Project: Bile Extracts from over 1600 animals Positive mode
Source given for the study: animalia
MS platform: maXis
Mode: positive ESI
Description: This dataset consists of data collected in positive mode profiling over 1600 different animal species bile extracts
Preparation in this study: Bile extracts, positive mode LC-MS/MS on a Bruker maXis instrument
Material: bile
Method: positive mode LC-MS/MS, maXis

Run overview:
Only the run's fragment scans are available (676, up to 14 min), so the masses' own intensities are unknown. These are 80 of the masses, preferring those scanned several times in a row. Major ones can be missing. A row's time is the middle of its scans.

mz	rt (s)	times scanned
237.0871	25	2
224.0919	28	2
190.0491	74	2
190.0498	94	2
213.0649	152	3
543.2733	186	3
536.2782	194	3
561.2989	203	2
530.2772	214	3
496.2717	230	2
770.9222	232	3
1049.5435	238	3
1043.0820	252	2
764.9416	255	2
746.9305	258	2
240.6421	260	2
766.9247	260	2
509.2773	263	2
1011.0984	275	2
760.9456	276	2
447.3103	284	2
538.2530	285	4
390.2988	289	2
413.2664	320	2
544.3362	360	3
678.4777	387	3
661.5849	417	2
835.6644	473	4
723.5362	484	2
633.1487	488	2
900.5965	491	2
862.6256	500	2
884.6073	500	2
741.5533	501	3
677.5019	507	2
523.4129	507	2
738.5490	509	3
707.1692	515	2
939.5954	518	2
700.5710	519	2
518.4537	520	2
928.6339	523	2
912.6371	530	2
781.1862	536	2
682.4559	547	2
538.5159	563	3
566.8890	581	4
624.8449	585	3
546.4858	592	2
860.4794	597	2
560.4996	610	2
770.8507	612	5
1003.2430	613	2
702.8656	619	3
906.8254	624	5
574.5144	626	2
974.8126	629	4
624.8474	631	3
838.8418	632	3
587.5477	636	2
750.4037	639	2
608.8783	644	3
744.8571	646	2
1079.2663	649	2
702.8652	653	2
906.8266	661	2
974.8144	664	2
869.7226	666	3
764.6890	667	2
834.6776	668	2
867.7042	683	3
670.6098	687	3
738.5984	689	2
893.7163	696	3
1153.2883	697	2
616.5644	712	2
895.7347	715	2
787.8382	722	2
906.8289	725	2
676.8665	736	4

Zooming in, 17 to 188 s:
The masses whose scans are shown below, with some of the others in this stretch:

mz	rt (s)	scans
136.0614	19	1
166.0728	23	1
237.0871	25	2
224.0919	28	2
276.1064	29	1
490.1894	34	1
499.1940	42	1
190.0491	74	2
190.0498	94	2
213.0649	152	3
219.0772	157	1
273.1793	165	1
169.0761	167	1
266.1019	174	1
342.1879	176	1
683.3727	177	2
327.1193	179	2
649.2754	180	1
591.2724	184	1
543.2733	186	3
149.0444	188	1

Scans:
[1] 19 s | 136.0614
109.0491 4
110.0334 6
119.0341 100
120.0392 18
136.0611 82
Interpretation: The ion is C5H6N5+. This scan alone may not settle the call.
Assigned peaks: 136.0611 C5H6N5+ (precursor) | 119.0341 C5H3N4+

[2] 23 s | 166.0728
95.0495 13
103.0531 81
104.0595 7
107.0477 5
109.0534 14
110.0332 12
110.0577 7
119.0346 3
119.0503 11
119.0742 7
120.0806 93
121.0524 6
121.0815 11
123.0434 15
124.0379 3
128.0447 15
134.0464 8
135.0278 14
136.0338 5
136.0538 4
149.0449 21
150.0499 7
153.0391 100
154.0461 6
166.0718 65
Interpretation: Best ion formula, uncertain: C6H8N5O+. The call may need more than this one scan. Much of the strong signal is not assigned to this ion.

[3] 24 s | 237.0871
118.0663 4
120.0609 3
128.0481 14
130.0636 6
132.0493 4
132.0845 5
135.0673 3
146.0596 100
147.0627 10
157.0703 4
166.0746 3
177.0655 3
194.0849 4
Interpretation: Ion C11H13N2O4+, likely [M+H]+ of C11H12N2O4; structure open.
Assigned peaks: 146.0596 C9H8NO+ | 130.0636 C9H8N+ | 128.0481 C9H6N+
Structure candidates for C11H12N2O4 [M+H]+, most likely first: 3-(3-hydroxy-2-oxo-2,3-dihydro-1H-indol-3-yl)-alanine, NC(CC1(O)C(=O)Nc2ccccc21)C(=O)O (31%) | O=C(O)C1CC2c3ccccc3N(O)C2(O)N1 (11%) | 2-amino-3-(3,4-dihydroxyindol-3-yl)propanoic acid, NC(CC1(O)C=Nc2cccc(O)c21)C(=O)O (4%) | other (54%)

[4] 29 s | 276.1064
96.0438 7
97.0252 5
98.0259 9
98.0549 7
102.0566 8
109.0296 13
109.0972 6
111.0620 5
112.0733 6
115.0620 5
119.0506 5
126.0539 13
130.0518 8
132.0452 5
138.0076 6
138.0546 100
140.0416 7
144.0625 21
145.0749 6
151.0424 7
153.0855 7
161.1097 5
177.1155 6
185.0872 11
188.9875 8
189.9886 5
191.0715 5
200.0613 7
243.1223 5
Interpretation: Best ion formula, uncertain: C11H18NO7+. Likely class: Organooxygen compounds.
Assigned peaks: 138.0546 C7H8NO2+ | 126.0539 C6H8NO2+ | 96.0438 C5H6NO+

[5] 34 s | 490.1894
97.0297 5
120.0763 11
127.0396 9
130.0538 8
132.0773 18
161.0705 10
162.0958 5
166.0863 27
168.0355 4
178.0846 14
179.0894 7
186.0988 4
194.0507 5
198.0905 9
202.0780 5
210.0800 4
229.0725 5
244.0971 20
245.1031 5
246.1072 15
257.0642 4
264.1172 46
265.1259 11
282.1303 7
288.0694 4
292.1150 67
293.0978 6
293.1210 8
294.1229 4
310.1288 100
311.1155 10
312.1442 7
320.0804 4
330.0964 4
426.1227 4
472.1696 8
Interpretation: Ion C21H32NO12+, likely [M+H]+ of C21H31NO12; structure open. Likely class: Carboxylic acids and derivatives.
Assigned peaks: 320.0804 C8H18NO12+ | 312.1442 C15H22NO6+ | 310.1288 C15H20NO6+ | 288.0694 C11H14NO8+ | 265.1259 C11H21O7+ | 257.0642 C11H13O7+ | 244.0971 C14H14NO3+ | 198.0905 C13H12NO+ | 178.0846 C10H12NO2+ | 166.0863 C9H12NO2+ | 127.0396 C6H7O3+
Structure candidates for C21H31NO12 [M+H]+, most likely first: O=C(O)C(Cc1ccccc1)NCC1(O)OCC(O)C(OC2OC(CO)C(O)C(O)C2O)C1O (24%) | O=C(O)C(Cc1ccccc1)NCC1(O)OC(CO)C(OC2OC(CO)C(O)C(O)C2O)C1O (in silico) (6%) | other (70%)

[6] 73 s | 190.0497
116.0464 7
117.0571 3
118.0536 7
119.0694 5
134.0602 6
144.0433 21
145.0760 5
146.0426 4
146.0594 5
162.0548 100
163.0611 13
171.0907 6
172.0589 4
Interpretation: Likely Kynurenic acid, O=C(O)c1cc(=O)c2ccccc2[nH]1 (C10H7NO3, [M+H]+). Likely class: Quinolines and derivatives.
Assigned peaks: 162.0548 C9H8NO2+ | 146.0594 C9H8NO+ | 144.0433 C9H6NO+ | 134.0602 C8H8NO+
Structure candidates for C10H7NO3 [M+H]+, most likely first: Kynurenic acid, O=C(O)c1cc(=O)c2ccccc2[nH]1 (78%) | 8-hydroxy-2-quinolinecarboxylic acid, O=C(O)c1ccc2cccc(O)c2n1 (5%) | other (17%)

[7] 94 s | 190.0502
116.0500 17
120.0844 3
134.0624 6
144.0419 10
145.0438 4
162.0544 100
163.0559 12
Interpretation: Ion C10H8NO3+, likely [M+H]+ of C10H7NO3; structure open. This scan alone may not settle the call.
Assigned peaks: 162.0544 C9H8NO2+ | 116.0500 C8H6N+
Structure candidates for C10H7NO3 [M+H]+, most likely first: Kynurenic acid, O=C(O)c1cc(=O)c2ccccc2[nH]1 (23%) | 8-hydroxy-2-quinolinecarboxylic acid, O=C(O)c1ccc2cccc(O)c2n1 (6%) | other (71%)

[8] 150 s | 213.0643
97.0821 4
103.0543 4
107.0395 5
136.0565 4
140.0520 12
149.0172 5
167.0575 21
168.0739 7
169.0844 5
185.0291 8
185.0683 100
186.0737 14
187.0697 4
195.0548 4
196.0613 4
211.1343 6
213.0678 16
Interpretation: Best ion formula, uncertain: C12H9N2O2+. This scan alone may not settle the call.

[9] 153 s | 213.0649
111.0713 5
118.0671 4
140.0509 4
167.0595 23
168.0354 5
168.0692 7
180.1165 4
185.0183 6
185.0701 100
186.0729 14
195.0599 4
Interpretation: Ion C12H9N2O2+, likely [M+H]+ of C12H8N2O2; structure open. This scan alone may not settle the call.
Assigned peaks: 185.0701 C11H9N2O+ | 167.0595 C11H7N2+
Structure candidates for C12H8N2O2 [M+H]+, most likely first: 9H-beta-carboline-3-carboxylic acid, O=C(O)c1cc2c3ccccc3nc-2c[nH]1 (11%) | 9H-pyrido[3,4-b]indole-3-carboxylic acid, O=C(O)c1cc2c(cn1)[nH]c1ccccc12 (4%) | other (85%)

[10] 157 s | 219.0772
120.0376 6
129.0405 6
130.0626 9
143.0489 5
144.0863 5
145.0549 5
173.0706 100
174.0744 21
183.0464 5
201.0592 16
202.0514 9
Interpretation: Ion C11H11N2O3+, likely [M+H]+ of C11H10N2O3; structure open. This scan alone may not settle the call.
Assigned peaks: 173.0706 C10H9N2O+ | 143.0489 C10H7O+
Structure candidates for C11H10N2O3 [M+H]+, most likely first: O=C(O)CCc1nc2ccccc2c(=O)[nH]1 (34%) | other (66%)

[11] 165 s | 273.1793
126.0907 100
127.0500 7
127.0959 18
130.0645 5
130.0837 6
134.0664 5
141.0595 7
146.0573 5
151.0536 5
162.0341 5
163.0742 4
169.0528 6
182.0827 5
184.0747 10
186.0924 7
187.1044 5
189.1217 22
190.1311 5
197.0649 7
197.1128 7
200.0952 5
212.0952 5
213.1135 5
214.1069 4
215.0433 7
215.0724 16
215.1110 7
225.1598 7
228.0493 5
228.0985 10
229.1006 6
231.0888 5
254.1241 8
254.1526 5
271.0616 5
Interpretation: Ion C13H25N2O4+, likely [M+H]+ of C13H24N2O4; structure open.
Assigned peaks: 225.1598 C12H21N2O2+ | 214.1069 C10H16NO4+ | 189.1217 C8H17N2O3+ | 163.0742 C10H11O2+ | 130.0645 C9H8N+ | 127.0500 C5H7N2O2+ | 126.0907 C7H12NO+

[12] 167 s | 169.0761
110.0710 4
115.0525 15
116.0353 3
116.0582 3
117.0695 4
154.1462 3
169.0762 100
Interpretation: The ion is C11H9N2+. This scan alone may not settle the call.

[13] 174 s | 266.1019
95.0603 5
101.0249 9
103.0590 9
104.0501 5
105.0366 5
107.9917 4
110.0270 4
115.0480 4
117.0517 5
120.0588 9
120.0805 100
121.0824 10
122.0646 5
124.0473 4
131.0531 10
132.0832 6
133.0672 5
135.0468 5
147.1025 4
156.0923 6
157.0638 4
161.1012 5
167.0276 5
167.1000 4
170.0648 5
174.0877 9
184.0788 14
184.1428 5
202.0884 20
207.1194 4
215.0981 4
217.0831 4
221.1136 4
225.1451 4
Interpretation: Ion C13H16NO5+, likely [M+H]+ of C13H15NO5; structure open. Likely class: Carboxylic acids and derivatives.
Assigned peaks: 157.0638 C11H9O+ | 120.0805 C8H10N+ | 107.9917 CH2NO5+ | 104.0501 C7H6N+
Structure candidates for C13H15NO5 [M+H]+, most likely first: N-succinyl-phenylalanine, O=C(O)CCC(=O)NC(Cc1ccccc1)C(=O)O (44%) | other (56%)

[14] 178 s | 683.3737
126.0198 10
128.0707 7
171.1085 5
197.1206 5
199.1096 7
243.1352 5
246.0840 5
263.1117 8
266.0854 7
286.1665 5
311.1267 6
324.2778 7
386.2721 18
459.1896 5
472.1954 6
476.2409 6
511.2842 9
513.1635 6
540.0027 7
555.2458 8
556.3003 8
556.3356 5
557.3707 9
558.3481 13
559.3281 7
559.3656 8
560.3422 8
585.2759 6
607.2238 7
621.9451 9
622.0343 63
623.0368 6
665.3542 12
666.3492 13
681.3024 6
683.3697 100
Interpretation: Losses from the precursor: NH3 to 666.3492. By mass alone: 128.0707 C6H10NO2+.

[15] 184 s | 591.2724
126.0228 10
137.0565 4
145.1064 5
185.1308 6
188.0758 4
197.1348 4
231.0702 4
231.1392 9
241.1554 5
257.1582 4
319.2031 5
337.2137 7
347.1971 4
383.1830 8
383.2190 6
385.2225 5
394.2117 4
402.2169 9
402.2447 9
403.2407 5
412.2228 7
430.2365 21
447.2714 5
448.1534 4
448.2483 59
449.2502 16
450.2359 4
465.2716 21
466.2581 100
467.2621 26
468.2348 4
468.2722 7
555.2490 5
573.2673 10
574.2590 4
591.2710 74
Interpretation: Best ion formula, uncertain: C30H43N2O8S+.
Assigned peaks: 591.2710 C30H43N2O8S+ (precursor) | 555.2490 C30H39N2O6S+ | 468.2722 C28H38NO5+ | 465.2716 C28H37N2O4+ | 241.1554 C12H21N2O3+ | 231.1392 C12H23O2S+ | 185.1308 C14H17+

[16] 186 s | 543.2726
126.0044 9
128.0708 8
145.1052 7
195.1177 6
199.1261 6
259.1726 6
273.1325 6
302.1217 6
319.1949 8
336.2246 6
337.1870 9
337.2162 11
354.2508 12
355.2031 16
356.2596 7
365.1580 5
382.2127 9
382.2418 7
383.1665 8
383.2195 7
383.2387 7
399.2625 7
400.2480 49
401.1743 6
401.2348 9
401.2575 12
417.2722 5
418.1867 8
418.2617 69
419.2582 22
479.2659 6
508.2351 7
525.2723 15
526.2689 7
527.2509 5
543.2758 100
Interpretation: Losses from the precursor: H2O + NH3 to 508.2351. By mass alone: 128.0708 C6H10NO2+.

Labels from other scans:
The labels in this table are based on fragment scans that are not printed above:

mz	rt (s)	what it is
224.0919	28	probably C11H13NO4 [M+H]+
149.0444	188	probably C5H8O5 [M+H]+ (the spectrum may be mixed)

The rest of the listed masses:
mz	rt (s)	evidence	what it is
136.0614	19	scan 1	probably C5H6N5+
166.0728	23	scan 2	tentatively C6H8N5O+ (the spectrum may be mixed)
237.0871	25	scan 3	probably C11H12N2O4 [M+H]+
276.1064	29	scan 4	tentatively C11H18NO7+
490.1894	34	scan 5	probably C21H31NO12 [M+H]+
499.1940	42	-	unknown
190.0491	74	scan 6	likely Kynurenic acid, C10H7NO3 [M+H]+
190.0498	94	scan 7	probably C10H7NO3 [M+H]+
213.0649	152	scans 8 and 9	probably C12H8N2O2 [M+H]+
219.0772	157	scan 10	probably C11H10N2O3 [M+H]+
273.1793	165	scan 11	probably C13H24N2O4 [M+H]+
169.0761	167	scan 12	probably C11H9N2+
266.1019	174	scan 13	probably C13H15NO5 [M+H]+
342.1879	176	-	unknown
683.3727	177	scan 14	unknown
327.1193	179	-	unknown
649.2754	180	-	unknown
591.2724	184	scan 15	tentatively C30H43N2O8S+
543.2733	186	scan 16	unknown